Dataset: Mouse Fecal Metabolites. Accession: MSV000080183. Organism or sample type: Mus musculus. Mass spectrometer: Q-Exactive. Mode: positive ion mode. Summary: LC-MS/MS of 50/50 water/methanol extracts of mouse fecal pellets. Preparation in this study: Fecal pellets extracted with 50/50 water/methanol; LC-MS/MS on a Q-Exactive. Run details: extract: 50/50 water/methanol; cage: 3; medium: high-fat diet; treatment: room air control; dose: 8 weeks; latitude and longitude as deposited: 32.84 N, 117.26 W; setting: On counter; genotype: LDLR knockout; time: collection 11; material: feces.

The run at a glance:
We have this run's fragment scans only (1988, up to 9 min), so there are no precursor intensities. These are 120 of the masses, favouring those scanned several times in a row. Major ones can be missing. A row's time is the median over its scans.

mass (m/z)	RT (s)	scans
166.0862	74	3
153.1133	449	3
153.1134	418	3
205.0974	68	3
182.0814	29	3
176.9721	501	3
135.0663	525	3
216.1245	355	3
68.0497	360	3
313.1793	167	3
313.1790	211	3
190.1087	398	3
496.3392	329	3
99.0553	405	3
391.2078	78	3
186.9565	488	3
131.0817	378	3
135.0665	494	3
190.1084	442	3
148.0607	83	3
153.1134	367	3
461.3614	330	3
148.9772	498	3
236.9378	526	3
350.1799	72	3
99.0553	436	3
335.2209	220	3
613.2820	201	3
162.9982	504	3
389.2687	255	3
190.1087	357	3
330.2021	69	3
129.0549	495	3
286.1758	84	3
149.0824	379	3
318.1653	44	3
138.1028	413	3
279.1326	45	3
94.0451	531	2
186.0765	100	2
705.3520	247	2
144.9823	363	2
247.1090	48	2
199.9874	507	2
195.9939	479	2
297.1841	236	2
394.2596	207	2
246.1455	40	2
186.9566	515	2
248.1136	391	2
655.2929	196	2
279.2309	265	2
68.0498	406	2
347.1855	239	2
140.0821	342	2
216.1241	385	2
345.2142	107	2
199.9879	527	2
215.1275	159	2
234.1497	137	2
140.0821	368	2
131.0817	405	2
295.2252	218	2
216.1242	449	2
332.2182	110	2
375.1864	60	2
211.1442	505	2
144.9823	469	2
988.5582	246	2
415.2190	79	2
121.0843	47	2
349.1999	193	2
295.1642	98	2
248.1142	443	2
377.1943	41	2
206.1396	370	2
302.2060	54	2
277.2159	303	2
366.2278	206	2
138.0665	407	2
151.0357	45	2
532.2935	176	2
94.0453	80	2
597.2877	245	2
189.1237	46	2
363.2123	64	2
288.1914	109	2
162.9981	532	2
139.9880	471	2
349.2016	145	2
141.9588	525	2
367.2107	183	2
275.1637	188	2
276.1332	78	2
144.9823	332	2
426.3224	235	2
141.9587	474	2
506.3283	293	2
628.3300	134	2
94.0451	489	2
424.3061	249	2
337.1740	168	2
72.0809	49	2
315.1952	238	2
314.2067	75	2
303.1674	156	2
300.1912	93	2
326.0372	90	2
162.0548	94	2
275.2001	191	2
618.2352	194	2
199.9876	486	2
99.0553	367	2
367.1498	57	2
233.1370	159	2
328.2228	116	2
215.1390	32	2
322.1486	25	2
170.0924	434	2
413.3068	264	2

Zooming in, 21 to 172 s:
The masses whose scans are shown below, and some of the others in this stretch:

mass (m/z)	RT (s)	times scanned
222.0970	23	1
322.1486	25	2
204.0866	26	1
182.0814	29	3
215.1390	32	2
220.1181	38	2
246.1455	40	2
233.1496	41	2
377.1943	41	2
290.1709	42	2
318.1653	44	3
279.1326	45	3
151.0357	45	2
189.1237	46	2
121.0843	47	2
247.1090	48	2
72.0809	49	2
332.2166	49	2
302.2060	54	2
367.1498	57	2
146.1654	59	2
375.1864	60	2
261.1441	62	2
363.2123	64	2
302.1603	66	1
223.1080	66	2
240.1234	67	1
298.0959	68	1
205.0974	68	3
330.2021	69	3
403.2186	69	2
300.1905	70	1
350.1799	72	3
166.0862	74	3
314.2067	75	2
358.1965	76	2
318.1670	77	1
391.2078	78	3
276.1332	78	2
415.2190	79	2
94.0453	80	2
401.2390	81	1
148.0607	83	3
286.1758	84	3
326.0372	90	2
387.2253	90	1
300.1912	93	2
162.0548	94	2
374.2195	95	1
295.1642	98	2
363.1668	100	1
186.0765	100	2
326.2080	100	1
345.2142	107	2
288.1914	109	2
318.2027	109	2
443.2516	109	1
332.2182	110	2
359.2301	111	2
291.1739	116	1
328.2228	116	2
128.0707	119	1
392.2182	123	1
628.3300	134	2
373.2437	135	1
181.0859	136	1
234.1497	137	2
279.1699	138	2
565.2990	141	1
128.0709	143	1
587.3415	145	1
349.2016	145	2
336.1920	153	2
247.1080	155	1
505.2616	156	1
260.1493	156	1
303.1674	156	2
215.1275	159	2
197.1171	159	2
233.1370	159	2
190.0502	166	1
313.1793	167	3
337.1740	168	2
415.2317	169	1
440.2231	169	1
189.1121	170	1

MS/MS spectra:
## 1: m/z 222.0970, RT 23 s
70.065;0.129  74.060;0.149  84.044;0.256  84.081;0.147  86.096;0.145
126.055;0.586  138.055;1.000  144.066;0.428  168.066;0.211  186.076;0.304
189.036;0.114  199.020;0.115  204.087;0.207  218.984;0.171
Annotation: Likely N-acetylglucosamine, CC(=O)NC1C(O)OC(CO)C(O)C1O or a close isomer (C8H15NO6, [M+H]+). Confidence 0.72.
Fragment ions:
m/z 70.065 C4H8N+
m/z 74.060 C3H8NO+
m/z 84.044 C4H6NO+
m/z 84.081 C5H10N+
m/z 86.096 C5H12N+
m/z 126.055 C6H8NO2+
m/z 138.055 C7H8NO2+
m/z 144.066 C6H10NO3+ (C2H6O3 lost)
m/z 168.066 C8H10NO3+ (3 H2O lost)
m/z 186.076 C8H12NO4+ (2 H2O lost)
m/z 204.087 C8H14NO5+ (H2O lost)

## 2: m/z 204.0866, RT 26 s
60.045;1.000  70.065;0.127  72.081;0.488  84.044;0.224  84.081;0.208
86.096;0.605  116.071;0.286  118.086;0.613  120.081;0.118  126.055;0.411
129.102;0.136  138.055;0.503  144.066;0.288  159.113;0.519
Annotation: Appears at about the same time as scan 1, and together they fit one molecule, C8H15NO6, as [M+H]+ there and [M+H-H2O]+ here. So this ion is probably C8H14NO5+.
Fragment ions:
m/z 60.045 C2H6NO+
m/z 70.065 C4H8N+
m/z 72.081 C4H10N+
m/z 84.044 C4H6NO+
m/z 84.081 C5H10N+
m/z 86.096 C5H12N+
m/z 116.071 C5H10NO2+ (C3H4O3 lost)
m/z 118.086 C5H12NO2+ (C3H2O3 lost)
m/z 126.055 C6H8NO2+ (C2H6O3 lost)
m/z 138.055 C7H8NO2+
m/z 144.066 C6H10NO3+ (C2H4O2 lost)

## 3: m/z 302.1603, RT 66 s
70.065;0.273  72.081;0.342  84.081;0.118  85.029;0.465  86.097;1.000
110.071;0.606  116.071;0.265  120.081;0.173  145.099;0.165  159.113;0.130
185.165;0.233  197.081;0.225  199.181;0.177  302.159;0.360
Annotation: Lipid: CAR 7:2;O2 (C14H23NO6, [M+H]+).
Fragment ions:
m/z 70.065 C4H8N+
m/z 72.081 C4H10N+
m/z 84.081 C5H10N+
m/z 85.029 C4H5O2+
m/z 86.097 C5H12N+
m/z 116.071 C5H10NO2+
m/z 120.081 C8H10N+
m/z 197.081 C10H13O4+
m/z 302.159 C14H24NO6+ (precursor)

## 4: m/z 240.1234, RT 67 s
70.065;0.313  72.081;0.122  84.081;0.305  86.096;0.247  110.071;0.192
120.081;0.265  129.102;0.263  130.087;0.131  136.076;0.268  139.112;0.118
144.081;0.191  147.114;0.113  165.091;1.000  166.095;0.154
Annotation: Ion C12H18NO4+, likely [M+H]+ of C12H17NO4; structure open. Confidence 0.88.
Fragment ions:
m/z 70.065 C4H8N+
m/z 72.081 C4H10N+
m/z 84.081 C5H10N+
m/z 86.096 C5H12N+
m/z 120.081 C8H10N+
m/z 130.087 C6H12NO2+
m/z 136.076 C8H10NO+
m/z 139.112 C9H15O+
m/z 144.081 C10H10N+
m/z 165.091 C10H13O2+ (C2H5NO2 lost)

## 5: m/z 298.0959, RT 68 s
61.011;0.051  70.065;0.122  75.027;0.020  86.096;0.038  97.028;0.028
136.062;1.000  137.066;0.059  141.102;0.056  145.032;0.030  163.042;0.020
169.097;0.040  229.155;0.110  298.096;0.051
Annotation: [M+H]+ of C11H15N5O3S. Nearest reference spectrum 5'-methylthioadenosine, C1(n2cnc3c(N)ncnc32)OC(CSC)C(O)C1O; the fit is partial, so an isomer is as likely.
Fragment ions:
m/z 61.011 C2H5S+
m/z 75.027 C3H7S+
m/z 97.028 C5H5O2+
m/z 136.062 C5H6N5+
m/z 145.032 C6H9O2S+
m/z 163.042 C6H11O3S+
m/z 298.096 C11H16N5O3S+ (precursor)

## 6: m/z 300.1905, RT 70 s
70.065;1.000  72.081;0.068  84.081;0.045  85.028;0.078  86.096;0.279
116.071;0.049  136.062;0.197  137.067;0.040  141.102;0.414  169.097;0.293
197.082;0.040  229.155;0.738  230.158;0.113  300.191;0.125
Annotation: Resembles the [M+H]+ spectrum of diprotin A (CCC(C)C(N)C(=O)N1CCCC1C(=O)NC(C(=O)O)C(C)CC, m/z 342.2387); the precursor differs by -C3H6. That gives C14H25N3O4 ([M+H]+). The scaffold is a hypothesis.
Fragment ions:
m/z 70.065 C4H8N+
m/z 72.081 C4H10N+
m/z 84.081 C5H10N+
m/z 86.096 C5H12N+
m/z 116.071 C5H10NO2+
m/z 141.102 C7H13N2O+
m/z 169.097 C8H13N2O2+
m/z 229.155 C11H21N2O3+ (C3H5NO lost)
m/z 300.191 C14H26N3O4+ (precursor)

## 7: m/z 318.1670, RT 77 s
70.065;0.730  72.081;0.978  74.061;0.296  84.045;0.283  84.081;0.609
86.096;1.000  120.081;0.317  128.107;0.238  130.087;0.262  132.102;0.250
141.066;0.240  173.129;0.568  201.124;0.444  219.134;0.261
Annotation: Ion C13H24N3O6+, likely [M+H]+ of C13H23N3O6; structure open. This scan alone may not settle the call. Confidence 0.87.
Fragment ions:
m/z 70.065 C4H8N+
m/z 72.081 C4H10N+
m/z 74.061 C3H8NO+
m/z 84.045 C4H6NO+
m/z 84.081 C5H10N+
m/z 86.096 C5H12N+
m/z 120.081 C8H10N+
m/z 128.107 C7H14NO+
m/z 130.087 C6H12NO2+
m/z 132.102 C6H14NO2+
m/z 141.066 C6H9N2O2+
m/z 173.129 C8H17N2O2+
m/z 201.124 C9H17N2O3+
m/z 219.134 C9H19N2O4+ (C4H5NO2 lost)

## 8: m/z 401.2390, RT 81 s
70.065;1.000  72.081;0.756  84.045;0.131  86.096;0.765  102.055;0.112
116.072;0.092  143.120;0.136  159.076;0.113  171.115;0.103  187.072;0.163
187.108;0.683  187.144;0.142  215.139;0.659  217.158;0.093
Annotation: Ion C18H33N4O6+, likely [M+H]+ of C18H32N4O6; structure open. Confidence 0.93.
Candidates for C18H32N4O6 [M+H]+, with the chance of each:
CC(C)CC(N)C(=O)NC(C(=O)N1CCCC1C(=O)NC(C)C(=O)O)C(C)O (in silico), p=0.07
CCC(C)C(N)C(=O)NC(C(=O)N1CCCC1C(=O)NC(C)C(=O)O)C(C)O (in silico), p=0.03
not listed, p=0.90
Fragment ions:
m/z 70.065 C4H8N+
m/z 72.081 C4H10N+
m/z 84.045 C4H6NO+
m/z 86.096 C5H12N+
m/z 102.055 C4H8NO2+
m/z 159.076 C6H11N2O3+
m/z 187.072 C7H11N2O4+
m/z 187.108 C8H15N2O3+
m/z 187.144 C9H19N2O2+
m/z 215.139 C10H19N2O3+
m/z 217.158 C15H21O+

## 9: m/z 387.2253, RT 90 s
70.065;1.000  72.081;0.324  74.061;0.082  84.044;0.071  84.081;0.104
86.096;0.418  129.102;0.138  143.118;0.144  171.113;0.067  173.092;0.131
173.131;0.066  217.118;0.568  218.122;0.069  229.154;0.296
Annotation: Ion C17H31N4O6+, likely [M+H]+ of C17H30N4O6; structure open. Confidence 0.97.
Candidates for C17H30N4O6 [M+H]+, with the chance of each:
CCC(C)C(NC(=O)CN)C(=O)N1CCCC1C(=O)NC(C(=O)O)C(C)O (in silico), p=0.07
CC(C)CC(NC(=O)CN)C(=O)N1CCCC1C(=O)NC(C(=O)O)C(C)O (in silico), p=0.03
not listed, p=0.90
Fragment ions:
m/z 70.065 C4H8N+
m/z 72.081 C4H10N+
m/z 74.061 C3H8NO+
m/z 84.044 C4H6NO+
m/z 84.081 C5H10N+
m/z 86.096 C5H12N+
m/z 129.102 C6H13N2O+
m/z 143.118 C7H15N2O+
m/z 171.113 C8H15N2O2+
m/z 173.092 C7H13N2O3+
m/z 217.118 C9H17N2O4+
m/z 229.154 C11H21N2O3+

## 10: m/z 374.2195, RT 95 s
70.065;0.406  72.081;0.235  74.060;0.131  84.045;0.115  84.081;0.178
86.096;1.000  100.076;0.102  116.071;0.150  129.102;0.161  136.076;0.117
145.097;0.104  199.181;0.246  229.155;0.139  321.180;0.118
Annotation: By mass alone: 116.071 C5H10NO2+, 86.096 C5H12N+, 84.081 C5H10N+, 84.045 C4H6NO+, 74.060 C3H8NO+, 72.081 C4H10N+, 70.065 C4H8N+. Possible markers: 86.096 (leucine or isoleucine immonium), 84.081 (lysine or pipecolate immonium), 70.065 (proline immonium). Formula: undetermined. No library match.

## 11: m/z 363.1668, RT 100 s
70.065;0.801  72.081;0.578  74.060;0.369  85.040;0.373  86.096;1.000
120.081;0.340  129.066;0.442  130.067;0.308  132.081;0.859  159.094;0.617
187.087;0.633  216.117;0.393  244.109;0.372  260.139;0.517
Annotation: Ion C17H23N4O5+, likely [M+H]+ of C17H22N4O5; structure open. Confidence 0.93.
Fragment ions:
m/z 70.065 C4H8N+
m/z 72.081 C4H10N+
m/z 74.060 C3H8NO+
m/z 85.040 C3H5N2O+
m/z 86.096 C5H12N+
m/z 120.081 C8H10N+
m/z 129.066 C5H9N2O2+
m/z 132.081 C9H10N+
m/z 187.087 C11H11N2O+
m/z 244.109 C13H14N3O2+
m/z 260.139 C14H18N3O2+

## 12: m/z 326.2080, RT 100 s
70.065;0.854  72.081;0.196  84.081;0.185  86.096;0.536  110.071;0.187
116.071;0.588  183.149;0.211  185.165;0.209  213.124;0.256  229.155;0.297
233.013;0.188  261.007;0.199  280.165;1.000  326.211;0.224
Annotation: Ion C16H28N3O4+, likely [M+H]+ of C16H27N3O4; structure open. Confidence 1.00.
Candidates for C16H27N3O4 [M+H]+, with the chance of each:
Ile-Pro-Pro, CCC(C)C(N)C(=O)N1CCCC1C(=O)N1CCCC1C(=O)O, p=0.10
Leu-Pro-Pro, CC(C)CC(N)C(=O)N1CCCC1C(=O)N1CCCC1C(=O)O, p=0.05
Pro-Ile-Pro, CCC(C)C(NC(=O)C1CCCN1)C(=O)N1CCCC1C(=O)O, p=0.04
not listed, p=0.81
Fragment ions:
m/z 70.065 C4H8N+
m/z 72.081 C4H10N+
m/z 84.081 C5H10N+
m/z 86.096 C5H12N+
m/z 110.071 C5H8N3+
m/z 116.071 C5H10NO2+
m/z 183.149 C10H19N2O+
m/z 185.165 C10H21N2O+
m/z 213.124 C10H17N2O3+
m/z 229.155 C11H21N2O3+ (C5H7NO lost)
m/z 280.165 C14H22N3O3+ (C2H6O lost)
m/z 326.211 C16H28N3O4+ (precursor)

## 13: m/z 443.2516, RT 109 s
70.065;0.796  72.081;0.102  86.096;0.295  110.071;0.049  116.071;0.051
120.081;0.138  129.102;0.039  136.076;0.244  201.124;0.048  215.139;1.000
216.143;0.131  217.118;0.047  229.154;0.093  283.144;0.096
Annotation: Ion C20H35N4O7+, likely [M+H]+ of C20H34N4O7; structure open. Confidence 0.99.
Fragment ions:
m/z 70.065 C4H8N+
m/z 72.081 C4H10N+
m/z 86.096 C5H12N+
m/z 110.071 C5H8N3+
m/z 116.071 C5H10NO2+
m/z 120.081 C8H10N+
m/z 136.076 C8H10NO+
m/z 201.124 C9H17N2O3+
m/z 215.139 C10H19N2O3+
m/z 217.118 C9H17N2O4+
m/z 229.154 C11H21N2O3+
m/z 283.144 C17H19N2O2+

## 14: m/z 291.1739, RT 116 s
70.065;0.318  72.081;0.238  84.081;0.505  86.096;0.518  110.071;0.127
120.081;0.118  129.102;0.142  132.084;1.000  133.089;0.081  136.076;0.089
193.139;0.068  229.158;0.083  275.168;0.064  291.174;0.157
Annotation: Ion C13H27N2O3S+, likely [M+H]+ of C13H26N2O3S; structure open. Confidence 0.92. Likely class: Carboxylic acids and derivatives.
Fragment ions:
m/z 70.065 C4H8N+
m/z 72.081 C4H10N+
m/z 84.081 C5H10N+
m/z 86.096 C5H12N+
m/z 120.081 C8H10N+
m/z 129.102 C6H13N2O+
m/z 132.084 C6H14NS+
m/z 136.076 C8H10NO+
m/z 291.174 C13H27N2O3S+ (precursor)

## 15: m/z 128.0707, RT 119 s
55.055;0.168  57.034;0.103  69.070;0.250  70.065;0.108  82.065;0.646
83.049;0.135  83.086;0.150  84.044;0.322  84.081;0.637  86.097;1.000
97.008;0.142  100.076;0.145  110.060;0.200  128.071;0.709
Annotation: Composition C6H10NO2+; not identified further. Confidence 0.95.
Fragment ions:
m/z 55.055 C4H7+ (C2H3NO2 lost)
m/z 57.034 C3H5O+ (C3H5NO lost)
m/z 69.070 C5H9+ (CHNO2 lost)
m/z 70.065 C4H8N+ (C2H2O2 lost)
m/z 82.065 C5H8N+ (CH2O2 lost)
m/z 83.049 C5H7O+ (CH3NO lost)
m/z 84.044 C4H6NO+ (C2H4O lost)
m/z 84.081 C5H10N+ (CO2 lost)
m/z 100.076 C5H10NO+ (CO lost)
m/z 110.060 C6H8NO+ (H2O lost)
m/z 128.071 C6H10NO2+ (precursor)

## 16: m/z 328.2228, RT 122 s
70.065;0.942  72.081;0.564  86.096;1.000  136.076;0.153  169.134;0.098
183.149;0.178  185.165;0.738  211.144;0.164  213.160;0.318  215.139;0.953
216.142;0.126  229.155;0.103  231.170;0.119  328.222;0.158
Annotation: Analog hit: diprotin A | CCC(C)C(N)C(=O)N1CCCC1C(=O)NC(C(=O)O)C(C)CC | [M+H]+ | delta -14.0157 | -CH2. That gives C16H29N3O4 ([M+H]+). The formula is firmer than the structure.
Fragment ions:
m/z 70.065 C4H8N+
m/z 72.081 C4H10N+
m/z 86.096 C5H12N+
m/z 169.134 C9H17N2O+
m/z 183.149 C10H19N2O+
m/z 211.144 C11H19N2O2+
m/z 215.139 C10H19N2O3+
m/z 229.155 C11H21N2O3+ (C5H9NO lost)
m/z 328.222 C16H30N3O4+ (precursor)

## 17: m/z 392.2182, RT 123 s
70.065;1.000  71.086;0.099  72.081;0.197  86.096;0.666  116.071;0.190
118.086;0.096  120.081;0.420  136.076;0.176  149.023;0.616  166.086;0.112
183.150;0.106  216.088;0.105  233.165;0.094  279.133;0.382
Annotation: Ion C20H30N3O5+, likely [M+H]+ of C20H29N3O5; structure open. Confidence 0.94.
Candidates for C20H29N3O5 [M+H]+, with the chance of each:
Leu-Pro-Tyr, CC(C)CC(N)C(=O)N1CCCC1C(=O)NC(Cc1ccc(O)cc1)C(=O)O, p=0.06
Ile-Pro-Tyr, CCC(C)C(N)C(=O)N1CCCC1C(=O)NC(Cc1ccc(O)cc1)C(=O)O, p=0.03
Leu-Tyr-Pro, CC(C)CC(N)C(=O)NC(Cc1ccc(O)cc1)C(=O)N1CCCC1C(=O)O, p=0.03
not listed, p=0.88
Fragment ions:
m/z 70.065 C4H8N+
m/z 71.086 C5H11+
m/z 72.081 C4H10N+
m/z 86.096 C5H12N+
m/z 116.071 C5H10NO2+
m/z 118.086 C5H12NO2+
m/z 120.081 C8H10N+
m/z 136.076 C8H10NO+
m/z 149.023 C8H5O3+
m/z 166.086 C9H12NO2+
m/z 183.150 C10H19N2O+
m/z 216.088 C9H14NO5+
m/z 233.165 C14H21N2O+
m/z 279.133 C14H19N2O4+

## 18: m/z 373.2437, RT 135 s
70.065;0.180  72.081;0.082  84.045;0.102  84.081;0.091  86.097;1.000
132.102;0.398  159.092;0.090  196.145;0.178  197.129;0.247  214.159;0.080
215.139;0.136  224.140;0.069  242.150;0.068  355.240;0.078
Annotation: Composition C17H33N4O5+; not identified further. Another ion of the same compound would help confirm this. Confidence 0.91.
Fragment ions:
m/z 70.065 C4H8N+
m/z 72.081 C4H10N+
m/z 84.045 C4H6NO+
m/z 84.081 C5H10N+
m/z 86.097 C5H12N+
m/z 132.102 C6H14NO2+
m/z 159.092 C10H11N2+
m/z 196.145 C10H18N3O+
m/z 197.129 C10H17N2O2+
m/z 214.159 C15H20N+
m/z 215.139 C10H19N2O3+
m/z 224.140 C11H18N3O2+
m/z 242.150 C11H20N3O3+

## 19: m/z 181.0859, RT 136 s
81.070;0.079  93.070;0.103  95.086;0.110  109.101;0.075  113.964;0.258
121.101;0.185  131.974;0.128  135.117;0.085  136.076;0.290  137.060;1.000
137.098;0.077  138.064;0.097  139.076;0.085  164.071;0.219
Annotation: Ion C10H13O3+, likely [M+H]+ of C10H12O3; structure open. Confidence 0.91.
Fragment ions:
m/z 81.070 C6H9+
m/z 93.070 C7H9+ (C3H4O3 lost)
m/z 95.086 C7H11+ (C3H2O3 lost)
m/z 109.101 C8H13+ (C2O3 lost)
m/z 137.060 C8H9O2+ (C2H4O lost)
m/z 139.076 C8H11O2+ (C2H2O lost)

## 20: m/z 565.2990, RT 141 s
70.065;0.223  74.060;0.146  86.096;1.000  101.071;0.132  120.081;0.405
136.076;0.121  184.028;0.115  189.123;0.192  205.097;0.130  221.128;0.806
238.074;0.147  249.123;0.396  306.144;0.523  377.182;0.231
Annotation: Ion C26H41N6O8+, likely [M+H]+ of C26H40N6O8; structure open. Confidence 0.93. Likely class: Polypeptides.
Fragment ions:
m/z 70.065 C4H8N+
m/z 74.060 C3H8NO+
m/z 86.096 C5H12N+
m/z 101.071 C4H9N2O+
m/z 120.081 C8H10N+
m/z 136.076 C8H10NO+
m/z 189.123 C8H17N2O3+
m/z 205.097 C11H13N2O2+
m/z 221.128 C12H17N2O2+
m/z 249.123 C13H17N2O3+
m/z 306.144 C15H20N3O4+
m/z 377.182 C18H25N4O5+

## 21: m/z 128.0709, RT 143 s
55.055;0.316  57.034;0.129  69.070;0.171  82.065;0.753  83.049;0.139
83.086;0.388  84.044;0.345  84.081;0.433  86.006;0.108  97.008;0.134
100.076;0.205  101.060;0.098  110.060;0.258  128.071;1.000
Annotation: Ion C6H10NO2+, likely [M+H]+ of C6H9NO2; structure open. Confidence 0.80.
Candidates for C6H11NO3 [M+H-H2O]+, with the chance of each:
Allysine, NC(CCCC=O)C(=O)O, p=0.10
5-oxo-norleucine, CC(=O)CCC(N)C(=O)O, p=0.05
not listed, p=0.85
Fragment ions:
m/z 55.055 C4H7+ (C2H3NO2 lost)
m/z 57.034 C3H5O+ (C3H5NO lost)
m/z 69.070 C5H9+ (CHNO2 lost)
m/z 82.065 C5H8N+ (CH2O2 lost)
m/z 83.049 C5H7O+ (CH3NO lost)
m/z 84.044 C4H6NO+ (C2H4O lost)
m/z 84.081 C5H10N+ (CO2 lost)
m/z 100.076 C5H10NO+ (CO lost)
m/z 101.060 C5H9O2+ (HCN lost)
m/z 110.060 C6H8NO+ (H2O lost)
m/z 128.071 C6H10NO2+ (precursor)

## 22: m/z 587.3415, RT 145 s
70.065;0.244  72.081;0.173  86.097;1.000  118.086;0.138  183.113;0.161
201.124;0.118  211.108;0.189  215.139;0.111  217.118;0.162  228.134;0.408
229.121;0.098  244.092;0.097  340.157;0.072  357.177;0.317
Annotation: Ion C26H47N6O9+, likely [M+H]+ of C26H46N6O9; structure open. Confidence 0.99.
Fragment ions:
m/z 70.065 C4H8N+
m/z 72.081 C4H10N+
m/z 86.097 C5H12N+
m/z 118.086 C5H12NO2+
m/z 183.113 C9H15N2O2+
m/z 201.124 C9H17N2O3+
m/z 211.108 C10H15N2O3+
m/z 215.139 C10H19N2O3+
m/z 228.134 C10H18N3O3+
m/z 244.092 C9H14N3O5+
m/z 357.177 C15H25N4O6+

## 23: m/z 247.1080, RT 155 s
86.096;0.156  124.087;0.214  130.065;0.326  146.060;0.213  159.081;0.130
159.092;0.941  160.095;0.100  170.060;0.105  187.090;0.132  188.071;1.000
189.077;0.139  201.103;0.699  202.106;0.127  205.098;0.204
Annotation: [M+H]+ of C13H14N2O3. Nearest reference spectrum N-Acetyltryptophan, CC(=O)NC(Cc1c[nH]c2ccccc12)C(=O)O; the fit is partial, so an isomer is as likely.
Fragment ions:
m/z 130.065 C9H8N+
m/z 146.060 C9H8NO+
m/z 159.092 C10H11N2+ (C3H4O3 lost)
m/z 170.060 C11H8NO+ (C2H7NO2 lost)
m/z 188.071 C11H10NO2+ (C2H5NO lost)
m/z 201.103 C12H13N2O+ (CH2O2 lost)
m/z 205.098 C11H13N2O2+ (C2H2O lost)

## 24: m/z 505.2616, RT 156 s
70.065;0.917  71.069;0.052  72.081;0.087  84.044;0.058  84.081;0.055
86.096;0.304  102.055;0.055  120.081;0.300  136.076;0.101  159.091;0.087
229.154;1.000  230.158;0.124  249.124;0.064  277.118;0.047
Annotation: Ion C25H37N4O7+, likely [M+H]+ of C25H36N4O7; structure open. Confidence 0.95.
Fragment ions:
m/z 70.065 C4H8N+
m/z 72.081 C4H10N+
m/z 84.044 C4H6NO+
m/z 84.081 C5H10N+
m/z 86.096 C5H12N+
m/z 102.055 C4H8NO2+
m/z 120.081 C8H10N+
m/z 136.076 C8H10NO+
m/z 159.091 C10H11N2+
m/z 229.154 C11H21N2O3+
m/z 249.124 C13H17N2O3+
m/z 277.118 C14H17N2O4+

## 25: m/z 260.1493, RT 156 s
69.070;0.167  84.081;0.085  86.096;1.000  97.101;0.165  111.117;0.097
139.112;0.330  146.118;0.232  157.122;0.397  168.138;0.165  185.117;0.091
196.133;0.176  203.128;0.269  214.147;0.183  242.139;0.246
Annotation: Ion C12H22NO5+, likely [M+H]+ of C12H21NO5; structure open. Confidence 0.99. Likely class: Carboxylic acids and derivatives.
Candidates for C12H21NO5 [M+H]+, with the chance of each:
10-(carboxymethylamino)-10-oxodecanoic acid, O=C(O)CCCCCCCCC(=O)NCC(=O)O, p=0.23
not listed, p=0.77
Fragment ions:
m/z 69.070 C5H9+
m/z 84.081 C5H10N+
m/z 86.096 C5H12N+
m/z 97.101 C7H13+
m/z 111.117 C8H15+
m/z 139.112 C9H15O+
m/z 146.118 C7H16NO2+
m/z 157.122 C9H17O2+
m/z 168.138 C10H18NO+ (C2H4O4 lost)
m/z 185.117 C10H17O3+ (C2H5NO2 lost)
m/z 196.133 C11H18NO2+ (CH2O2 + H2O lost)
m/z 203.128 C10H19O4+ (C2H3NO lost)
m/z 242.139 C12H20NO4+ (H2O lost)

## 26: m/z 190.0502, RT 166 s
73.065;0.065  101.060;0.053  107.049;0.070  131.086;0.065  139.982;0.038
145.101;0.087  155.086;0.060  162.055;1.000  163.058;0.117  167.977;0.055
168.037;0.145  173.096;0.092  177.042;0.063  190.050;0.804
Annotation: Ion C10H8NO3+, likely [M+H]+ of C10H7NO3; structure open. Confidence 0.98.
Candidates for C10H7NO3 [M+H]+, with the chance of each:
Kynurenic acid, O=C(O)c1cc(=O)c2ccccc2[nH]1, p=0.10
8-hydroxy-2-quinolinecarboxylic acid, O=C(O)c1ccc2cccc(O)c2n1, p=0.08
(8-hydroxyquinolin-2-yl) formate, O=COc1ccc2cccc(O)c2n1, p=0.07
not listed, p=0.75
Fragment ions:
m/z 107.049 C7H7O+ (C3HNO2 lost)
m/z 162.055 C9H8NO2+ (CO lost)
m/z 190.050 C10H8NO3+ (precursor)

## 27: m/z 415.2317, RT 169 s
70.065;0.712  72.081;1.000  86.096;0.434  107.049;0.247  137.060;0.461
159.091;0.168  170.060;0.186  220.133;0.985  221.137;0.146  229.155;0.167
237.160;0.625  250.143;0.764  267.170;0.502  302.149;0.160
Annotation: Ion C22H31N4O4+, likely [M+H]+ of C22H30N4O4; structure open. This scan alone may not settle the call. Confidence 0.81.
Fragment ions:
m/z 70.065 C4H8N+
m/z 72.081 C4H10N+
m/z 86.096 C5H12N+
m/z 107.049 C7H7O+
m/z 137.060 C8H9O2+
m/z 159.091 C10H11N2+
m/z 170.060 C11H8NO+
m/z 220.133 C13H18NO2+
m/z 229.155 C11H21N2O3+
m/z 237.160 C13H21N2O2+
m/z 250.143 C14H20NO3+
m/z 267.170 C14H23N2O3+
m/z 302.149 C16H20N3O3+

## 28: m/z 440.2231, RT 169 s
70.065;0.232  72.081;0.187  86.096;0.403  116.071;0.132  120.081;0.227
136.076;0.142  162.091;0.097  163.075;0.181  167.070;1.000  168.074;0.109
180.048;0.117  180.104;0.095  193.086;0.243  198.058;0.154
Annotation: Composition C22H34NO8+; not identified further. Confidence 1.00.
Fragment ions:
m/z 162.091 C10H12NO+
m/z 163.075 C10H11O2+
m/z 167.070 C9H11O3+
m/z 193.086 C11H13O3+

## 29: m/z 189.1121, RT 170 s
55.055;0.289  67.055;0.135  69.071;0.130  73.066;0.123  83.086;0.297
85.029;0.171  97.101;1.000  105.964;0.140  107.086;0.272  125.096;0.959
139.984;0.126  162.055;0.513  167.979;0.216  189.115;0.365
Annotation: Ion C9H17O4+, likely [M+H]+ of C9H16O4; structure open. Confidence 0.93.
Candidates for C9H16O4 [M+H]+, with the chance of each:
Azelaic acid, O=C(O)CCCCCCCC(=O)O, p=0.48
3-ethylheptanedioic acid, CCC(CCCC(=O)O)CC(=O)O, p=0.03
3,4-dimethylheptanedioic acid, CC(CCC(=O)O)C(C)CC(=O)O, p=0.03
not listed, p=0.46
Fragment ions:
m/z 55.055 C4H7+
m/z 67.055 C5H7+
m/z 69.071 C5H9+
m/z 73.066 C4H9O+
m/z 83.086 C6H11+
m/z 85.029 C4H5O2+
m/z 97.101 C7H13+ (C2H4O4 lost)
m/z 107.086 C8H11+
m/z 125.096 C8H13O+ (CH2O2 + H2O lost)

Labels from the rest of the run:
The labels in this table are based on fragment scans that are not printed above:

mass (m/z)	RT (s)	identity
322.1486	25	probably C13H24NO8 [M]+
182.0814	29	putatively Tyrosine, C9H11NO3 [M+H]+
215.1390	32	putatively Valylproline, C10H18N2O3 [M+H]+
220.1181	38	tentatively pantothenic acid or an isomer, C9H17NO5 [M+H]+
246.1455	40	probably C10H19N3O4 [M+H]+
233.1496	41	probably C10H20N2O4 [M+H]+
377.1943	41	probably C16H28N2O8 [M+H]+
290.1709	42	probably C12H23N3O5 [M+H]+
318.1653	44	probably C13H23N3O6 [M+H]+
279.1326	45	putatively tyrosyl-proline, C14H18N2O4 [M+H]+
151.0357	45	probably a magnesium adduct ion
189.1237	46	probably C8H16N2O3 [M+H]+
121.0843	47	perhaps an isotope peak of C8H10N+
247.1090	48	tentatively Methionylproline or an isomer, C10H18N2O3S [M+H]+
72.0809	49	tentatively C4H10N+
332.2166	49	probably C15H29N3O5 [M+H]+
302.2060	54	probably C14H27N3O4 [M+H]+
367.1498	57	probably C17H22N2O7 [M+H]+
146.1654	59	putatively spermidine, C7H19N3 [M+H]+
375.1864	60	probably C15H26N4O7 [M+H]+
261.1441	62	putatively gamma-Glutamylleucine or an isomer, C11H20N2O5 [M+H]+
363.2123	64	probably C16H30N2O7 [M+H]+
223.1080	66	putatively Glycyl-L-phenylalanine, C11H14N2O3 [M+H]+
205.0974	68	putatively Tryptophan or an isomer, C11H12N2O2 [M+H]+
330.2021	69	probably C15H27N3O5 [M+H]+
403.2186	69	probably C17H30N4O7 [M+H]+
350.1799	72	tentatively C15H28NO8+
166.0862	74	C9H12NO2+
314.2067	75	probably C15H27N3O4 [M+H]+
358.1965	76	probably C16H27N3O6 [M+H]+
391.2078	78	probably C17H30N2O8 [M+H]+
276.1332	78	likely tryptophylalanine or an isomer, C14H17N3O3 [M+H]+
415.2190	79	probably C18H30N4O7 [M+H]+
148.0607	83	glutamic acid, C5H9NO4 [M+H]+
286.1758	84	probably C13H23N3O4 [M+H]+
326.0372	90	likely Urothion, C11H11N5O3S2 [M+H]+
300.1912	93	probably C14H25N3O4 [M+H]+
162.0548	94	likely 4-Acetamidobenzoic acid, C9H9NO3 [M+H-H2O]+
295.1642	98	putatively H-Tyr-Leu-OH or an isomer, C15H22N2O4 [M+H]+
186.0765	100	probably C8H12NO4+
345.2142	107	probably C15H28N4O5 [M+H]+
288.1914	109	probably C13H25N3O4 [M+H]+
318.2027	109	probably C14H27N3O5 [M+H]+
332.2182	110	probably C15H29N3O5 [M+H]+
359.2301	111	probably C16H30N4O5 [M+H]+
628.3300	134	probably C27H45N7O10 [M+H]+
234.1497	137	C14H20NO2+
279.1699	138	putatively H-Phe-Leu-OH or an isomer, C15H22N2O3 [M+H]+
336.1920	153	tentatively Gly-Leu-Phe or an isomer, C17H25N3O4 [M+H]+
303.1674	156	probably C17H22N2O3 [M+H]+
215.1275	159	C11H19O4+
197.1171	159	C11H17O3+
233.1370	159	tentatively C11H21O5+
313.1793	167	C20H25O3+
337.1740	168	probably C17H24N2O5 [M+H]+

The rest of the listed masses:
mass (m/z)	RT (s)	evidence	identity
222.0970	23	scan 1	likely N-acetylglucosamine or an isomer, C8H15NO6 [M+H]+
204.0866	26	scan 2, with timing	probably [M+H-H2O]+ of the molecule that gives 222.0970 (likely N-acetylglucosamine or an isomer)
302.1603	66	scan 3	CAR 7:2;O2, C14H23NO6 [M+H]+
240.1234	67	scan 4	probably C12H17NO4 [M+H]+
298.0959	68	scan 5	tentatively 5'-methylthioadenosine or an isomer, C11H15N5O3S [M+H]+
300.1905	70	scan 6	probably C14H25N3O4 [M+H]+
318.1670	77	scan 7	probably C13H23N3O6 [M+H]+
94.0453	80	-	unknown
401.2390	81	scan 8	probably C18H32N4O6 [M+H]+
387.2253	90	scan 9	probably C17H30N4O6 [M+H]+
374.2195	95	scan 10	unknown
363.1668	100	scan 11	probably C17H22N4O5 [M+H]+
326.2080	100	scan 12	probably C16H27N3O4 [M+H]+
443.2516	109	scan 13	probably C20H34N4O7 [M+H]+
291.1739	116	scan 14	probably C13H26N2O3S [M+H]+
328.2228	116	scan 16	probably C16H29N3O4 [M+H]+
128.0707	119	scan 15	C6H10NO2+
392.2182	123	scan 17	probably C20H29N3O5 [M+H]+
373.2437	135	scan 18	probably C17H33N4O5+
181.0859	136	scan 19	probably C10H12O3 [M+H]+
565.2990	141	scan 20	probably C26H40N6O8 [M+H]+
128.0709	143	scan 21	probably C6H9NO2 [M+H]+
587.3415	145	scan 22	probably C26H46N6O9 [M+H]+
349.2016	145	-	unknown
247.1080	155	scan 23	tentatively N-Acetyltryptophan or an isomer, C13H14N2O3 [M+H]+
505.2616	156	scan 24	probably C25H36N4O7 [M+H]+
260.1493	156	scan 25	probably C12H21NO5 [M+H]+
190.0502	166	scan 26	probably C10H7NO3 [M+H]+
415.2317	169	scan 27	probably C22H30N4O4 [M+H]+
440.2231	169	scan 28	C22H34NO8+
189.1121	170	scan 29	probably C9H16O4 [M+H]+

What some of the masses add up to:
- At 23 s, 2 masses probably come from one molecule, likely N-acetylglucosamine or an isomer (C8H15NO6): 222.0970 [M+H]+ and 204.0866 [M+H-H2O]+.